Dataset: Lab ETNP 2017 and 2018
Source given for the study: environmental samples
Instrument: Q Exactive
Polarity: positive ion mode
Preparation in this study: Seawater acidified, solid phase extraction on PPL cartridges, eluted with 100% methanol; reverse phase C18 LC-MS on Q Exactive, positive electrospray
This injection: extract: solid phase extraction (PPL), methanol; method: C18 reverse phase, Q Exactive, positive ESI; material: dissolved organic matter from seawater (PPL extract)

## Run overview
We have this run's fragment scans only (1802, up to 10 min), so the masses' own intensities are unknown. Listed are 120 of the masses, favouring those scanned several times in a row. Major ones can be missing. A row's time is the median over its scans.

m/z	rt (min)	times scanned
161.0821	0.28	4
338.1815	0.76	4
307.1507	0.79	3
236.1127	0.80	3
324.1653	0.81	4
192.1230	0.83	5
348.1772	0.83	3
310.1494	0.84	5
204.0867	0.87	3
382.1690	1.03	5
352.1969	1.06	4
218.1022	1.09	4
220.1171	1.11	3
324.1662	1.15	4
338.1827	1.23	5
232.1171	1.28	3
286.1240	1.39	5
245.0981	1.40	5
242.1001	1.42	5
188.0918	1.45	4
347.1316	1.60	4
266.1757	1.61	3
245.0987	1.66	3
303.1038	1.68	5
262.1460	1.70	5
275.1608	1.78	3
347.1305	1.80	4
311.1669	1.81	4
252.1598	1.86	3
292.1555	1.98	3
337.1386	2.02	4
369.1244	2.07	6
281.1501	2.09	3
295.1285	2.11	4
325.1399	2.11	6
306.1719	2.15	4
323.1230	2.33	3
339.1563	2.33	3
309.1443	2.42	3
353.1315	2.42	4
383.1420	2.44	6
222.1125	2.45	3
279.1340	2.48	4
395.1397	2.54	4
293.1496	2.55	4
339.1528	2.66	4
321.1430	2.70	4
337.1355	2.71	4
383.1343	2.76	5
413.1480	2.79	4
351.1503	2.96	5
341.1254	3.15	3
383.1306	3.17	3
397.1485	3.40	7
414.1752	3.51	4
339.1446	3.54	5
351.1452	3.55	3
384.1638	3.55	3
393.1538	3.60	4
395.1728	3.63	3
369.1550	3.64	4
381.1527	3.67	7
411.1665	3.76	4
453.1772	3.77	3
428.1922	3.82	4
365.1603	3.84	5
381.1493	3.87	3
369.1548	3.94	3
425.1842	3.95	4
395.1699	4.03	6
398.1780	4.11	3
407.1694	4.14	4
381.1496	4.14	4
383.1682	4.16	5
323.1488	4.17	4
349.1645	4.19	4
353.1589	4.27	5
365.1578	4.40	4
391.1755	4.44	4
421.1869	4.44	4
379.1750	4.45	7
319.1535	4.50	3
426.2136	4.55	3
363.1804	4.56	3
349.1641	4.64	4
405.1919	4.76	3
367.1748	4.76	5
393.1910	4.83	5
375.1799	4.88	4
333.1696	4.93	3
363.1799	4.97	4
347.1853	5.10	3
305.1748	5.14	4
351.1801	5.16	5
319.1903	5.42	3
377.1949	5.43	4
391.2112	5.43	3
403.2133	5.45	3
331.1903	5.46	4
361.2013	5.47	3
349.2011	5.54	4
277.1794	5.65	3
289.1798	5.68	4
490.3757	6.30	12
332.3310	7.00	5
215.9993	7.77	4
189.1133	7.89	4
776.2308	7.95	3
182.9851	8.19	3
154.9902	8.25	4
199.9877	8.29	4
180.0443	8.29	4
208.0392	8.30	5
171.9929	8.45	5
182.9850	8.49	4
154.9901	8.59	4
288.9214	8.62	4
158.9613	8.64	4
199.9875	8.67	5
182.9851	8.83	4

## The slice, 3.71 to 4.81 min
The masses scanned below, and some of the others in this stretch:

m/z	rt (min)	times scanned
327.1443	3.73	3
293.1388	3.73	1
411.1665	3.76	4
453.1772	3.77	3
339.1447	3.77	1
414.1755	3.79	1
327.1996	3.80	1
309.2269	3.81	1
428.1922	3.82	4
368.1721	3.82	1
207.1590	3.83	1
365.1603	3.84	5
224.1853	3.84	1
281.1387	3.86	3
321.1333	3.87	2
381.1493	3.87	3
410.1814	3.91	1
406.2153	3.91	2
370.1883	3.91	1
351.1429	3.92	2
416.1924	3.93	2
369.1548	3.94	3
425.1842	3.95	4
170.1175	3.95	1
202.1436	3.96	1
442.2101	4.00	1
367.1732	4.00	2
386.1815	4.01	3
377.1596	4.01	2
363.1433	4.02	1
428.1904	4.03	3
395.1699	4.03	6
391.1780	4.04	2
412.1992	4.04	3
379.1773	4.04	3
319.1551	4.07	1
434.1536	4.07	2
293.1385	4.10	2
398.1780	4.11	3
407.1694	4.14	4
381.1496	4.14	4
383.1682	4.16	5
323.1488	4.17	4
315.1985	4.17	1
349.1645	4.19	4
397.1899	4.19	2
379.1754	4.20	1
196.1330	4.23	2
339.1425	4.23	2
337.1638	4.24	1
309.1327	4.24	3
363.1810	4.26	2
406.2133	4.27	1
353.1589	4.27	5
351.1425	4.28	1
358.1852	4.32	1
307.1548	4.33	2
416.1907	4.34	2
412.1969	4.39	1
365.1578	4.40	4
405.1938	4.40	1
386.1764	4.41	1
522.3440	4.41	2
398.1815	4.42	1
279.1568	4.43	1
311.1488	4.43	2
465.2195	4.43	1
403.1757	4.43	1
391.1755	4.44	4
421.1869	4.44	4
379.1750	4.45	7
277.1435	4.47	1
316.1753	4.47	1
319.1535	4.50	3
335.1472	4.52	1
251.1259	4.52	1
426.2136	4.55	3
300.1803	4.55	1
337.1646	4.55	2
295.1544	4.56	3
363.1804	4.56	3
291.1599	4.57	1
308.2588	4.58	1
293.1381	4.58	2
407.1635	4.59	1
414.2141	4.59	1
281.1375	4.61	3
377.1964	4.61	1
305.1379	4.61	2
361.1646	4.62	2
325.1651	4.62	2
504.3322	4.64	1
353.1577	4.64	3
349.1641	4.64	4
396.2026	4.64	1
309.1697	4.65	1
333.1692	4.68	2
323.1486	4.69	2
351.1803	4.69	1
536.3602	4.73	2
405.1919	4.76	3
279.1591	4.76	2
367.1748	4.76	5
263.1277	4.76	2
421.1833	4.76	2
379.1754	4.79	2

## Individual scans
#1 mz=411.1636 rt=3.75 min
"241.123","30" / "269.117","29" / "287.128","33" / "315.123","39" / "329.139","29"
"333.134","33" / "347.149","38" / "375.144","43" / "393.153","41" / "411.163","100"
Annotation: Ion formula C20H27O9+; adduct and structure open. (p = 1.00).
Peak formulas, by exact mass: 241.123 C16H17O2+; 269.117 C17H17O3+; 287.128 C17H19O4+; 315.123 C18H19O5+; 329.139 C19H21O5+; 333.134 C18H21O6+ loss of C2H6O3; 347.149 C19H23O6+ loss of CH2O2 + H2O; 375.144 C20H23O7+ loss of 2 H2O; 393.153 C20H25O8+ loss of H2O; 411.163 C20H27O9+ precursor

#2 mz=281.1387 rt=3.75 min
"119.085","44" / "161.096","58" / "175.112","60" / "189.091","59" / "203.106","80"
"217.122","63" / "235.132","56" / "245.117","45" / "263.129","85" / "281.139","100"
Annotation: Ion formula C15H21O5+; adduct and structure open. (p = 1.00).
Peak formulas, by exact mass: 119.085 C9H11+; 161.096 C11H13O+; 175.112 C12H15O+; 189.091 C12H13O2+ loss of C3H8O3; 203.106 C13H15O2+ loss of C2H6O3; 217.122 C14H17O2+ loss of CH2O2 + H2O; 235.132 C14H19O3+ loss of CH2O2; 245.117 C15H17O3+ loss of 2 H2O; 263.129 C15H19O4+ loss of H2O; 281.139 C15H21O5+ precursor

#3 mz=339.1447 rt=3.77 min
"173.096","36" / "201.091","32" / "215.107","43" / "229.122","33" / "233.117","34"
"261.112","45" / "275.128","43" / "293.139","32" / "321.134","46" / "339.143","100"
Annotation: Likely formula C17H22O7 ([M+H]+, ion C17H23O7+). (p = 0.94).
Peak formulas, by exact mass: 173.096 C12H13O+; 201.091 C13H13O2+; 215.107 C14H15O2+; 229.122 C15H17O2+; 233.117 C14H17O3+; 261.112 C15H17O4+ loss of C2H6O3; 275.128 C16H19O4+ loss of CH2O2 + H2O; 293.139 C16H21O5+ loss of CH2O2; 321.134 C17H21O6+ loss of H2O; 339.143 C17H23O7+ precursor

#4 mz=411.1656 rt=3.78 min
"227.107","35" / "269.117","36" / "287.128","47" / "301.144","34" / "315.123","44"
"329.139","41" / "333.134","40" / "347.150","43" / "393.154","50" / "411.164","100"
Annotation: Likely formula C20H26O9 ([M+H]+, ion C20H27O9+). (p = 0.93).
Peak formulas, by exact mass: 227.107 C15H15O2+; 269.117 C17H17O3+; 287.128 C17H19O4+; 301.144 C18H21O4+; 315.123 C18H19O5+; 329.139 C19H21O5+; 333.134 C18H21O6+ loss of C2H6O3; 347.150 C19H23O6+ loss of CH2O2 + H2O; 393.154 C20H25O8+ loss of H2O; 411.164 C20H27O9+ precursor

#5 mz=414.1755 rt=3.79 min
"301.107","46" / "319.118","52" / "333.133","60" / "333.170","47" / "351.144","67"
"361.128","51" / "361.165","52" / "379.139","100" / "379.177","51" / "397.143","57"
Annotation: Ion formula C19H28NO9+; adduct and structure open. (p = 1.00).
Peak formulas, by exact mass: 301.107 C17H17O5+; 319.118 C17H19O6+; 333.133 C18H21O6+; 351.144 C18H23O7+ loss of CH5NO2; 361.128 C19H21O7+ loss of 2 H2O + NH3; 379.139 C19H23O8+ loss of H2O + NH3

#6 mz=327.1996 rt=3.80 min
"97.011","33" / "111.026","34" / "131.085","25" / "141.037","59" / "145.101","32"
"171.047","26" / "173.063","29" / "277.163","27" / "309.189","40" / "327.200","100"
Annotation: Ion formula C18H31O3S+; adduct and structure open. (p = 0.95).
Peak formulas, by exact mass: 97.011 C5H5S+; 111.026 C6H7S+; 131.085 C10H11+; 141.037 C7H9OS+; 145.101 C11H13+; 171.047 C8H11O2S+; 173.063 C8H13O2S+; 277.163 C17H25OS+; 309.189 C18H29O2S+ loss of H2O; 327.200 C18H31O3S+ precursor

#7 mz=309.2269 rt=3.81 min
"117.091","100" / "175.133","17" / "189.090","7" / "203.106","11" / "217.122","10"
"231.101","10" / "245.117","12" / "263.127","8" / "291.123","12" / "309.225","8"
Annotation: Likely formula C15H32O6 ([M+H]+, ion C15H33O6+). (p = 0.99).
Peak formulas, by exact mass: 117.091 C6H13O2+; 175.133 C9H19O3+; 309.225 C15H33O6+ precursor

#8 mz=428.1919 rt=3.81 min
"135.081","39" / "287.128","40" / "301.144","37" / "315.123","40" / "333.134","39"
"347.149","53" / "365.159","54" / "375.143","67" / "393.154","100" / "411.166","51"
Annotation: Comes out with scan 4, and together they fit one molecule, C20H26O9, as [M+H]+ there and [M+NH4]+ here. So this ion is probably C20H30NO9+.
Peak formulas, by exact mass: 135.081 C9H11O+; 287.128 C17H19O4+; 301.144 C18H21O4+; 315.123 C18H19O5+; 333.134 C18H21O6+; 347.149 C19H23O6+; 365.159 C19H25O7+ loss of CH5NO2; 375.143 C20H23O7+ loss of 2 H2O + NH3; 393.154 C20H25O8+ loss of H2O + NH3; 411.166 C20H27O9+ loss of NH3

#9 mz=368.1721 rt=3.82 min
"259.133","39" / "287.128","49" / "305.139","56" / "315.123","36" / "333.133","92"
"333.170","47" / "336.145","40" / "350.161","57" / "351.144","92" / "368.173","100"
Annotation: Neutral losses: H2O to 350.161, CH4O to 336.145.

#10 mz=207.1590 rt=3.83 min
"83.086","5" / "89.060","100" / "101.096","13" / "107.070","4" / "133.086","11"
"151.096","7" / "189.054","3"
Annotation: [M+H]+ of C10H22O4: Triethylene glycol monobutyl ether, CCCCOCCOCCOCCO. (p = 0.97). Likely class: Organooxygen compounds.
Possible structures for C10H22O4 [M+H]+ (probability): Triethylene glycol monobutyl ether, CCCCOCCOCCOCCO 97%; none of these 3%
Peak formulas, by exact mass: 83.086 C6H11+; 89.060 C4H9O2+; 101.096 C6H13O+; 133.086 C6H13O3+ loss of C4H10O; 151.096 C6H15O4+ loss of C4H8

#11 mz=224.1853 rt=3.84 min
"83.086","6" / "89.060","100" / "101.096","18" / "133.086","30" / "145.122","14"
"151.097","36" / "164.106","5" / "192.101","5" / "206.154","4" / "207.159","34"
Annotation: Comes out with scan 10, and together they fit one molecule, C10H22O4, as [M+H]+ there and [M+NH4]+ here. [M+NH4]+ of C10H22O4: Triethylene glycol monobutyl ether, CCCCOCCOCCOCCO. (p = 0.95). Likely class: Organooxygen compounds.
Possible structures for C10H22O4 [M+NH4]+ (probability): Triethylene glycol monobutyl ether, CCCCOCCOCCOCCO 95%; none of these 5%
Peak formulas, by exact mass: 83.086 C6H11+; 89.060 C4H9O2+; 101.096 C6H13O+; 145.122 C8H17O2+; 151.097 C6H15O4+ loss of C4H11N; 207.159 C10H23O4+ loss of NH3

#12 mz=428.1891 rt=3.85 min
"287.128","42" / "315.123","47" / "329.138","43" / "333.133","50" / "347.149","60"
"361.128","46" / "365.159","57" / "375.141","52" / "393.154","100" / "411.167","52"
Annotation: Elutes with scan 4, and together they fit one molecule, C20H26O9, as [M+H]+ there and [M+NH4]+ here. So this ion is probably C20H30NO9+.
Peak formulas, by exact mass: 287.128 C17H19O4+; 315.123 C18H19O5+; 329.138 C19H21O5+; 333.133 C18H21O6+; 347.149 C19H23O6+; 361.128 C19H21O7+; 365.159 C19H25O7+ loss of CH5NO2; 393.154 C20H25O8+ loss of H2O + NH3

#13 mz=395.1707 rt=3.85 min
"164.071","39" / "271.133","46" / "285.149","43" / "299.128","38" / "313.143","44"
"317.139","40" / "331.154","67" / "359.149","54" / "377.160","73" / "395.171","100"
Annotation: Likely formula C20H26O8 ([M+H]+, ion C20H27O8+). (p = 0.94).
Peak formulas, by exact mass: 271.133 C17H19O3+; 285.149 C18H21O3+; 299.128 C18H19O4+; 313.143 C19H21O4+; 317.139 C18H21O5+ loss of C2H6O3; 331.154 C19H23O5+ loss of CH2O2 + H2O; 359.149 C20H23O6+ loss of 2 H2O; 377.160 C20H25O7+ loss of H2O; 395.171 C20H27O8+ precursor

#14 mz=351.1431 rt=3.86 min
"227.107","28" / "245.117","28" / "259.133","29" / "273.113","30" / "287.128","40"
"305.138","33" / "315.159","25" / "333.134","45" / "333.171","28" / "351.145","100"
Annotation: Ion formula C18H23O7+; adduct and structure open. (p = 0.99).
Peak formulas, by exact mass: 227.107 C15H15O2+; 245.117 C15H17O3+; 259.133 C16H19O3+ loss of C2H4O4; 273.113 C16H17O4+ loss of C2H6O3; 287.128 C17H19O4+ loss of CH2O2 + H2O; 305.138 C17H21O5+ loss of CH2O2; 333.134 C18H21O6+ loss of H2O; 351.145 C18H23O7+ precursor

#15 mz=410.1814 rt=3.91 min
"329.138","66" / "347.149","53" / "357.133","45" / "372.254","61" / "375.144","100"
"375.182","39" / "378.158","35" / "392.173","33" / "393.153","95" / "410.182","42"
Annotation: Likely formula C20H24O8 ([M+NH4]+, ion C20H28NO8+). (p = 0.94).
Peak formulas, by exact mass: 329.138 C19H21O5+; 347.149 C19H23O6+ loss of CH5NO2; 357.133 C20H21O6+ loss of 2 H2O + NH3; 375.144 C20H23O7+ loss of H2O + NH3; 393.153 C20H25O8+ loss of NH3; 410.182 C20H28NO8+ precursor

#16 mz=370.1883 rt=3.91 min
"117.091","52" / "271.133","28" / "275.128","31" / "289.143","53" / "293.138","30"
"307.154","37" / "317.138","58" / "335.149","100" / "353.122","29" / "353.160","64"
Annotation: Likely formula C18H24O7 ([M+NH4]+, ion C18H28NO7+). (p = 0.94).
Peak formulas, by exact mass: 117.091 C6H13O2+; 271.133 C17H19O3+; 275.128 C16H19O4+; 289.143 C17H21O4+; 293.138 C16H21O5+ loss of C2H7NO2; 307.154 C17H23O5+ loss of CH5NO2; 317.138 C18H21O5+ loss of 2 H2O + NH3; 335.149 C18H23O6+ loss of H2O + NH3; 353.160 C18H25O7+ loss of NH3

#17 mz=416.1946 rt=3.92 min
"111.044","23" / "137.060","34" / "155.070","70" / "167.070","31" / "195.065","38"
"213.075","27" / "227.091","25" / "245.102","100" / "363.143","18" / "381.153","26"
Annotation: Fragments with one fitting formula: 155.070 C8H11O3+, 111.044 C6H7O2+.

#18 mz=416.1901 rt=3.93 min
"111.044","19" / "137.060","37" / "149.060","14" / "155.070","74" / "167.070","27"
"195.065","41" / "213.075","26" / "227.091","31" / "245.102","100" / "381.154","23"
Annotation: Likely formula C19H26O9 ([M+NH4]+, ion C19H30NO9+). (p = 0.99).
Peak formulas, by exact mass: 111.044 C6H7O2+; 137.060 C8H9O2+; 149.060 C9H9O2+; 155.070 C8H11O3+; 167.070 C9H11O3+; 195.065 C10H11O4+; 213.075 C10H13O5+; 227.091 C11H15O5+; 245.102 C11H17O6+; 381.154 C19H25O8+ loss of H2O + NH3

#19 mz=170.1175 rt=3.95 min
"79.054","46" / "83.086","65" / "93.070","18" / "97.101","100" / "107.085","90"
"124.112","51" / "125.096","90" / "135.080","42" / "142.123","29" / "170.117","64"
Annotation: Ion formula C9H16NO2+; adduct and structure open. May be an in-source fragment. (p = 1.00).
Peak formulas, by exact mass: 79.054 C6H7+ loss of C3H9NO2; 83.086 C6H11+ loss of C3H5NO2; 93.070 C7H9+ loss of C2H7NO2; 97.101 C7H13+ loss of C2H3NO2; 107.085 C8H11+ loss of CH5NO2; 124.112 C8H14N+ loss of CH2O2; 125.096 C8H13O+ loss of CH3NO; 135.080 C9H11O+ loss of H2O + NH3; 142.123 C8H16NO+ loss of CO; 170.117 C9H16NO2+ precursor

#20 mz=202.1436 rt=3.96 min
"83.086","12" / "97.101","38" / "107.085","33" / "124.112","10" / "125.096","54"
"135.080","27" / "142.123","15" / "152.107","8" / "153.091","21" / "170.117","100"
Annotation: Ion formula C10H20NO3+; adduct and structure open. (p = 1.00). Likely class: Fatty Acyls.
Peak formulas, by exact mass: 83.086 C6H11+; 97.101 C7H13+; 107.085 C8H11+; 124.112 C8H14N+ loss of C2H6O3; 125.096 C8H13O+ loss of C2H7NO2; 135.080 C9H11O+; 142.123 C8H16NO+ loss of C2H4O2; 152.107 C9H14NO+; 153.091 C9H13O2+; 170.117 C9H16NO2+ loss of CH4O

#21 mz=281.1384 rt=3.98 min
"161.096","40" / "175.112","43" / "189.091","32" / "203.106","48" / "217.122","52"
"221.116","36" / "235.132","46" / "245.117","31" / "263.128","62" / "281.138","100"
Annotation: Likely formula C15H20O5 ([M+H]+, ion C15H21O5+). (p = 0.91).
Peak formulas, by exact mass: 161.096 C11H13O+; 175.112 C12H15O+; 189.091 C12H13O2+ loss of C3H8O3; 203.106 C13H15O2+ loss of C2H6O3; 217.122 C14H17O2+ loss of CH2O2 + H2O; 221.116 C13H17O3+ loss of C2H4O2; 235.132 C14H19O3+ loss of CH2O2; 245.117 C15H17O3+ loss of 2 H2O; 263.128 C15H19O4+ loss of H2O; 281.138 C15H21O5+ precursor

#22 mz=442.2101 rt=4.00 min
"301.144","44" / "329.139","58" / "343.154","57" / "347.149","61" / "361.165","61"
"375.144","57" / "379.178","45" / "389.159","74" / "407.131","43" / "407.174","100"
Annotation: Likely formula C21H28O9 ([M+NH4]+, ion C21H32NO9+). (p = 0.95).
Peak formulas, by exact mass: 301.144 C18H21O4+; 329.139 C19H21O5+; 343.154 C20H23O5+; 347.149 C19H23O6+; 361.165 C20H25O6+; 375.144 C20H23O7+; 389.159 C21H25O7+ loss of 2 H2O + NH3

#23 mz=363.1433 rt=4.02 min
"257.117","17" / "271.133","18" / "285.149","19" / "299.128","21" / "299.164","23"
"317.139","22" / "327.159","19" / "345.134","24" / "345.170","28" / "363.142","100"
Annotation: Likely formula C19H22O7 ([M+H]+, ion C19H23O7+). (p = 0.93).
Peak formulas, by exact mass: 257.117 C16H17O3+; 271.133 C17H19O3+ loss of C2H4O4; 285.149 C18H21O3+ loss of CH2O4; 299.128 C18H19O4+ loss of CH2O2 + H2O; 317.139 C18H21O5+ loss of CH2O2; 345.134 C19H21O6+ loss of H2O; 363.142 C19H23O7+ precursor

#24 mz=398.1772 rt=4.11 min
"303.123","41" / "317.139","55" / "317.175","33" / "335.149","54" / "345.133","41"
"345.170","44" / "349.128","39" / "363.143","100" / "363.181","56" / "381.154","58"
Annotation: Unassigned.

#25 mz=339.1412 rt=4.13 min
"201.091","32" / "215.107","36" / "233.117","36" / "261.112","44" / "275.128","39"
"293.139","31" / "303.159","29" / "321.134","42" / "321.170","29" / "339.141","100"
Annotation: Probably not a sample metabolite as such: calcium adduct ion, CaC17H28O2Cl+. (p = 0.53)

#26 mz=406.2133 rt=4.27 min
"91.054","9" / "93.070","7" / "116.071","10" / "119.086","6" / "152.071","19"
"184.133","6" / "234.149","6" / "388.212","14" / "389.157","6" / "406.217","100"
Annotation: Fragments with one fitting formula: 152.071 C8H10NO2+, 119.086 C9H11+, 116.071 C5H10NO2+, 93.070 C7H9+, 91.054 C7H7+. Commonly read as 91.054 (benzyl or tropylium), though other structures fit.

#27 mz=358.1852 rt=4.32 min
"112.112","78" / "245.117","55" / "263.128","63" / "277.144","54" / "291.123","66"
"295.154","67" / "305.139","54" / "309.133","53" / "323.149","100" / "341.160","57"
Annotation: Ion formula C17H28NO7+; adduct and structure open. (p = 0.99).
Peak formulas, by exact mass: 245.117 C15H17O3+; 263.128 C15H19O4+; 277.144 C16H21O4+; 291.123 C16H19O5+; 295.154 C16H23O5+ loss of CH5NO2; 305.139 C17H21O5+ loss of 2 H2O + NH3; 309.133 C16H21O6+; 323.149 C17H23O6+ loss of H2O + NH3; 341.160 C17H25O7+ loss of NH3

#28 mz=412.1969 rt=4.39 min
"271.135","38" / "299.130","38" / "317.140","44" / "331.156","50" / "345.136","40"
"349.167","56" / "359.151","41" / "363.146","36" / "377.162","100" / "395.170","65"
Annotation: Tentative composition C20H30NO8+. Another ion of the same compound would help confirm this.

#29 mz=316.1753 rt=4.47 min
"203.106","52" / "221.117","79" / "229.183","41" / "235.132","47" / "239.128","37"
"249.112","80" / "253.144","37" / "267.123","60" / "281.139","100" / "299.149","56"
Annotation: Likely formula C15H22O6 ([M+NH4]+, ion C15H26NO6+). (p = 0.92).
Peak formulas, by exact mass: 203.106 C13H15O2+; 221.117 C13H17O3+; 235.132 C14H19O3+; 239.128 C13H19O4+ loss of C2H7NO2; 249.112 C14H17O4+; 253.144 C14H21O4+ loss of CH5NO2; 267.123 C14H19O5+; 281.139 C15H21O5+ loss of H2O + NH3; 299.149 C15H23O6+ loss of NH3

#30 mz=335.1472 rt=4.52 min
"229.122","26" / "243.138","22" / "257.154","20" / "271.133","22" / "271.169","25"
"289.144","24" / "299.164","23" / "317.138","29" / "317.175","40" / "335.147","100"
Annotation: Likely formula C18H22O6 ([M+H]+, ion C18H23O6+). (p = 0.74).
Peak formulas, by exact mass: 229.122 C15H17O2+; 243.138 C16H19O2+ loss of C2H4O4; 257.154 C17H21O2+ loss of CH2O4; 271.133 C17H19O3+ loss of CH2O2 + H2O; 289.144 C17H21O4+ loss of CH2O2; 317.138 C18H21O5+ loss of H2O; 335.147 C18H23O6+ precursor

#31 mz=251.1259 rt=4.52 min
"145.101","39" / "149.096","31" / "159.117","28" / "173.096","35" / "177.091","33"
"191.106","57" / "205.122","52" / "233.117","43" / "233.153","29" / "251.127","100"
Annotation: Ion formula C14H19O4+; adduct and structure open. (p = 1.00).
Peak formulas, by exact mass: 145.101 C11H13+; 149.096 C10H13O+; 159.117 C12H15+ loss of C2H4O4; 173.096 C12H13O+ loss of C2H6O3; 177.091 C11H13O2+ loss of C3H6O2; 191.106 C12H15O2+ loss of C2H4O2; 205.122 C13H17O2+ loss of CH2O2; 233.117 C14H17O3+ loss of H2O; 251.127 C14H19O4+ precursor

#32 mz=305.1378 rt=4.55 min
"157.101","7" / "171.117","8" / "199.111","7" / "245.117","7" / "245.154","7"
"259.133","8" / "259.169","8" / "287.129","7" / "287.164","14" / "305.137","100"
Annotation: Tentative composition C15H22NaO5+. (p = 0.72).
Peak formulas, by exact mass: 157.101 C12H13+; 171.117 C13H15+; 199.111 C14H15O+; 245.117 C15H17O3+; 305.137 C15H22NaO5+ precursor

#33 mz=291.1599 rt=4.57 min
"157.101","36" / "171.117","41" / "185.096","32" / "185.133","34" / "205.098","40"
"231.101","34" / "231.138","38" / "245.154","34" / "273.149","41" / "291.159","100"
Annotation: Ion formula C17H23O4+; adduct and structure open. (p = 1.00).
Peak formulas, by exact mass: 157.101 C12H13+; 171.117 C13H15+; 185.096 C13H13O+; 185.133 C14H17+; 231.101 C14H15O3+ loss of C3H8O; 231.138 C15H19O2+ loss of C2H4O2; 245.154 C16H21O2+ loss of CH2O2; 273.149 C17H21O3+ loss of H2O; 291.159 C17H23O4+ precursor

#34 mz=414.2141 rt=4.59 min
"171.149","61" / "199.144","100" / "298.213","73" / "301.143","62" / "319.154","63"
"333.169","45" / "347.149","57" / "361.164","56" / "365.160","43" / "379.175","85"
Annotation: Likely formula C20H28O8 ([M+NH4]+, ion C20H32NO8+). (p = 0.95).
Peak formulas, by exact mass: 301.143 C18H21O4+; 319.154 C18H23O5+; 333.169 C19H25O5+; 347.149 C19H23O6+; 361.164 C20H25O6+ loss of 2 H2O + NH3; 365.160 C19H25O7+; 379.175 C20H27O7+ loss of H2O + NH3

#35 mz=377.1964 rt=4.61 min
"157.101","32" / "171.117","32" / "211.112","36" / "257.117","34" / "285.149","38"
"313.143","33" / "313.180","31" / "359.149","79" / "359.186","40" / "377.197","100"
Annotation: Likely formula C21H28O6 ([M+H]+, ion C21H29O6+). (p = 0.78).
Possible structures for C21H28O6 [M+H]+ (probability): picrasin B, COC1=C(C)C2CC(=O)OC3CC4C(C)CC(O)C(=O)C4(C)C(C1=O)C32C 14%; COC(=O)C1(C)CCCC2(C(=O)O)c3c(cc(C(C)C)c(O)c3O)CCC12 4%; none of these 82%
Peak formulas, by exact mass: 157.101 C12H13+; 171.117 C13H15+; 211.112 C15H15O+; 257.117 C16H17O3+; 285.149 C18H21O3+ loss of C3H8O3; 313.143 C19H21O4+; 313.180 C20H25O3+ loss of CH2O2 + H2O; 359.186 C21H27O5+ loss of H2O; 377.197 C21H29O6+ precursor

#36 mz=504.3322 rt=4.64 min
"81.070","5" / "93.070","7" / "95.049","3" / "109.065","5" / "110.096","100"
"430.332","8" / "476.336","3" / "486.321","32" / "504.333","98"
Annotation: Ion formula C29H46NO6+; adduct and structure open. (p = 1.00).
Peak formulas, by exact mass: 81.070 C6H9+; 93.070 C7H9+; 109.065 C7H9O+; 110.096 C7H12N+; 430.332 C27H44NO3+ loss of C2H2O3; 486.321 C29H44NO5+ loss of H2O; 504.333 C29H46NO6+ precursor

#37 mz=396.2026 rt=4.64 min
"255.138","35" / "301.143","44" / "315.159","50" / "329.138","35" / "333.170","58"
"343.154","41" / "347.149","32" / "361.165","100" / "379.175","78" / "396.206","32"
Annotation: Likely formula C20H26O7 ([M+NH4]+, ion C20H30NO7+). (p = 0.96).
Peak formulas, by exact mass: 255.138 C17H19O2+; 301.143 C18H21O4+; 315.159 C19H23O4+; 329.138 C19H21O5+; 333.170 C19H25O5+ loss of CH5NO2; 343.154 C20H23O5+ loss of 2 H2O + NH3; 347.149 C19H23O6+; 361.165 C20H25O6+ loss of H2O + NH3; 379.175 C20H27O7+ loss of NH3; 396.206 C20H30NO7+ precursor

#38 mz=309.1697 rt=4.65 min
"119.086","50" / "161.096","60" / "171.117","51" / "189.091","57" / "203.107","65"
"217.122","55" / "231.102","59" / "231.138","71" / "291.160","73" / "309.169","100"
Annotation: Ion formula C17H25O5+; adduct and structure open. (p = 0.98).
Peak formulas, by exact mass: 119.086 C9H11+; 161.096 C11H13O+; 171.117 C13H15+; 189.091 C12H13O2+; 203.107 C13H15O2+; 217.122 C14H17O2+ loss of C3H8O3; 231.102 C14H15O3+; 231.138 C15H19O2+ loss of C2H6O3; 291.160 C17H23O4+ loss of H2O; 309.169 C17H25O5+ precursor

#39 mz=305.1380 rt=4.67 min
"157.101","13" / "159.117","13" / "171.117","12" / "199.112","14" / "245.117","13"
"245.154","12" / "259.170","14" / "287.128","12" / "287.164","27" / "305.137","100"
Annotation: Tentative composition C15H22NaO5+. (p = 0.72).
Peak formulas, by exact mass: 157.101 C12H13+; 159.117 C12H15+; 171.117 C13H15+; 199.112 C14H15O+; 245.117 C15H17O3+; 305.137 C15H22NaO5+ precursor

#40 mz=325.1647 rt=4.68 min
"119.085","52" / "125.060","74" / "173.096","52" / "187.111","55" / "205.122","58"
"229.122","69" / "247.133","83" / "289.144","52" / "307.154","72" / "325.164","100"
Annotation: Ion formula C17H25O6+; adduct and structure open. (p = 1.00).
Peak formulas, by exact mass: 119.085 C9H11+; 125.060 C7H9O2+; 173.096 C12H13O+; 187.111 C13H15O+; 205.122 C13H17O2+; 229.122 C15H17O2+; 247.133 C15H19O3+ loss of C2H6O3; 289.144 C17H21O4+ loss of 2 H2O; 307.154 C17H23O5+ loss of H2O; 325.164 C17H25O6+ precursor

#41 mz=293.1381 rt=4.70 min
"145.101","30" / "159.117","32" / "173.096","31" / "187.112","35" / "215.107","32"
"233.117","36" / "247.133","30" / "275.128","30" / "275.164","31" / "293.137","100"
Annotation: Ion formula C16H21O5+; adduct and structure open. (p = 1.00).
Peak formulas, by exact mass: 145.101 C11H13+; 159.117 C12H15+; 173.096 C12H13O+; 187.112 C13H15O+; 215.107 C14H15O2+ loss of C2H6O3; 233.117 C14H17O3+ loss of C2H4O2; 247.133 C15H19O3+ loss of CH2O2; 275.128 C16H19O4+ loss of H2O; 293.137 C16H21O5+ precursor

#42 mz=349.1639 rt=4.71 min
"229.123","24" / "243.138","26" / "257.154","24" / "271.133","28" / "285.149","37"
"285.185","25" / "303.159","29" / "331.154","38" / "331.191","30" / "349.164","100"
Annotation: Ion formula C19H25O6+; adduct and structure open. (p = 1.00).
Peak formulas, by exact mass: 229.123 C15H17O2+; 243.138 C16H19O2+; 257.154 C17H21O2+ loss of C2H4O4; 271.133 C17H19O3+ loss of C2H6O3; 285.149 C18H21O3+ loss of CH2O2 + H2O; 303.159 C18H23O4+ loss of CH2O2; 331.154 C19H23O5+ loss of H2O; 349.164 C19H25O6+ precursor

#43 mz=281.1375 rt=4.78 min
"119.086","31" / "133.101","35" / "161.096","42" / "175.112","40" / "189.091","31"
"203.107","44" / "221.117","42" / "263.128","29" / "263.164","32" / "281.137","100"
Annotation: Tentative composition C15H21O5+. This scan alone may not settle the call. (p = 0.86).
Peak formulas, by exact mass: 119.086 C9H11+; 133.101 C10H13+; 161.096 C11H13O+; 175.112 C12H15O+; 189.091 C12H13O2+ loss of C3H8O3; 203.107 C13H15O2+ loss of C2H6O3; 221.117 C13H17O3+ loss of C2H4O2; 263.128 C15H19O4+ loss of H2O; 281.137 C15H21O5+ precursor

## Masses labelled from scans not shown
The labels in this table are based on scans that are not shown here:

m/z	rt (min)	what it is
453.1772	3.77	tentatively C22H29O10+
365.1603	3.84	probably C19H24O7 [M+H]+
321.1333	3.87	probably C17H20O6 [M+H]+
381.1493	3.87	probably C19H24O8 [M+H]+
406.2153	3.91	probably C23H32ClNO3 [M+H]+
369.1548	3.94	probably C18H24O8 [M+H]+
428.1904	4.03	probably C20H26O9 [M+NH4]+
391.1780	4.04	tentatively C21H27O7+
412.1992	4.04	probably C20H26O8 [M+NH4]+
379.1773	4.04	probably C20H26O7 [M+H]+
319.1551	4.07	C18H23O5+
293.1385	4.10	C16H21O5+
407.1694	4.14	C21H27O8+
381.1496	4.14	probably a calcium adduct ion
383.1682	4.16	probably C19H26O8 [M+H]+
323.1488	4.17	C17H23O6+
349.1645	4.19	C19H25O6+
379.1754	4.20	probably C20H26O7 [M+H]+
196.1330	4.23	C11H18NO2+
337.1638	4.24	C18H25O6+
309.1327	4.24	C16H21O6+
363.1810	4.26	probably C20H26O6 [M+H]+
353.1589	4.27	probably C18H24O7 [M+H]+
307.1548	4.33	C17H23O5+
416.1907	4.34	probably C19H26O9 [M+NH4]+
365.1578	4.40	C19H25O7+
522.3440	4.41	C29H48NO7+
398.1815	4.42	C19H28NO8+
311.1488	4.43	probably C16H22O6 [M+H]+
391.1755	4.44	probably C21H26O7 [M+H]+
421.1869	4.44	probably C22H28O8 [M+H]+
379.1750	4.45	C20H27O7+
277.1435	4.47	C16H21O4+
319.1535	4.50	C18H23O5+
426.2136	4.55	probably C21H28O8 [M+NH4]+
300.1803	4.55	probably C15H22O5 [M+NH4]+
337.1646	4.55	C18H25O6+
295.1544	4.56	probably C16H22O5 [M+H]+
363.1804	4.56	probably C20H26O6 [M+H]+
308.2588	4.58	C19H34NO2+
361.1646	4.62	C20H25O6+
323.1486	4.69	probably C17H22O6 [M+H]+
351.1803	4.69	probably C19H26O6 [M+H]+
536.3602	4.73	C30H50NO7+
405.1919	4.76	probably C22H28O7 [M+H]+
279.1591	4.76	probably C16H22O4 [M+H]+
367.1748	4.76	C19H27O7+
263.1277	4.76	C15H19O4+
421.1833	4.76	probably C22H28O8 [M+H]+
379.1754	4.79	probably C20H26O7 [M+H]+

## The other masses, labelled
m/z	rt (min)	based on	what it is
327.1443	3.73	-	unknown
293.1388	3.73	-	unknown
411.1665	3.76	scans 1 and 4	probably C20H26O9 [M+H]+
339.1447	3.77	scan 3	probably C17H22O7 [M+H]+
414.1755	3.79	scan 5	C19H28NO9+
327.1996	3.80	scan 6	C18H31O3S+
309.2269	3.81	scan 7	probably C15H32O6 [M+H]+
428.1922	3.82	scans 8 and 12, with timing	probably [M+NH4]+ of the molecule that gives 411.1665 (C20H26O9)
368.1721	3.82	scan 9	unknown
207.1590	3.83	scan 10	Triethylene glycol monobutyl ether, C10H22O4 [M+H]+, usually a lab contaminant
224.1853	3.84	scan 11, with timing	probably [M+NH4]+ of the molecule that gives 207.1590 (Triethylene glycol monobutyl ether), usually a lab contaminant
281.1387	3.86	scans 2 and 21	probably C15H20O5 [M+H]+
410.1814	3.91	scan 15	probably C20H24O8 [M+NH4]+
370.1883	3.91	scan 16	probably C18H24O7 [M+NH4]+
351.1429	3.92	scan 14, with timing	probably [M+H-H2O]+ of the molecule that gives 369.1548 (C18H24O8)
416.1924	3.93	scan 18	probably C19H26O9 [M+NH4]+
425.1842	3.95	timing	probably [M+H]+ of the molecule that gives 442.2101 (C21H28O9)
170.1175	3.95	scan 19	C9H16NO2+
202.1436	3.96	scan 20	C10H20NO3+
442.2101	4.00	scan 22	probably C21H28O9 [M+NH4]+
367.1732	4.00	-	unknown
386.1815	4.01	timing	probably [M+NH4]+ of the molecule that gives 369.1548 (C18H24O8)
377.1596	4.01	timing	probably [M+H-H2O]+ of the molecule that gives 395.1699 (C20H26O8)
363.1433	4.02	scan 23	probably C19H22O7 [M+H]+
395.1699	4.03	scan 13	probably C20H26O8 [M+H]+
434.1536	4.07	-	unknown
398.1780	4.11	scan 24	unknown
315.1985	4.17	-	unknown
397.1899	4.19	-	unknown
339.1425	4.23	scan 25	probably a calcium adduct ion
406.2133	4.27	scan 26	unknown
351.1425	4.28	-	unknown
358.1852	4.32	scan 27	C17H28NO7+
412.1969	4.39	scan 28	tentatively C20H30NO8+
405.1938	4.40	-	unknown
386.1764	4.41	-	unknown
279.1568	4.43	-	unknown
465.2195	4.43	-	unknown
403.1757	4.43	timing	probably [M+H-H2O]+ of the molecule that gives 421.1869 (C22H28O8)
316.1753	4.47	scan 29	probably C15H22O6 [M+NH4]+
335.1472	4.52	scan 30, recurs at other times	probably C18H22O6 [M+H]+ (perhaps background, or a peak's tail)
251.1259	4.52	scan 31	C14H19O4+
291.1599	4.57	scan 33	C17H23O4+
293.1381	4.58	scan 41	C16H21O5+
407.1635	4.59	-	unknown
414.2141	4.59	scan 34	probably C20H28O8 [M+NH4]+
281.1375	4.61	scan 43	tentatively C15H21O5+
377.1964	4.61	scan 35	probably C21H28O6 [M+H]+
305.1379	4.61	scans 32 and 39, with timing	tentatively C15H22NaO5+, though it may just be [M+H-H2O]+ of the molecule that gives 323.1486 (C17H22O6)
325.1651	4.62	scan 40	C17H25O6+
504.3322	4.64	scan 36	C29H46NO6+
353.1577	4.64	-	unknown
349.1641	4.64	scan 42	C19H25O6+
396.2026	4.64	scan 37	probably C20H26O7 [M+NH4]+
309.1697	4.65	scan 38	C17H25O5+
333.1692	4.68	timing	probably [M+H-H2O]+ of the molecule that gives 351.1803 (C19H26O6)

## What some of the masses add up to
- At 3.76 min, 2 masses probably come from one molecule, C20H26O9: 411.1665 [M+H]+ and 428.1922 [M+NH4]+.
- At 3.83 min, 2 masses probably come from one molecule, Triethylene glycol monobutyl ether (C10H22O4), usually a lab contaminant: 207.1590 [M+H]+ and 224.1853 [M+NH4]+.
- At 3.94 min, 3 masses probably come from one molecule, C18H24O8: 369.1548 [M+H]+, 386.1815 [M+NH4]+ and 351.1429 [M+H-H2O]+.
- At 4.00 min, 2 masses probably come from one molecule, C21H28O9: 442.2101 [M+NH4]+ and 425.1842 [M+H]+.
- At 4.03 min, 2 masses probably come from one molecule, C20H26O8: 395.1699 [M+H]+ and 377.1596 [M+H-H2O]+.
- At 4.44 min, 2 masses probably come from one molecule, C22H28O8: 421.1869 [M+H]+ and 403.1757 [M+H-H2O]+.
- At 4.69 min, 2 masses probably come from one molecule, C19H26O6: 351.1803 [M+H]+ and 333.1692 [M+H-H2O]+.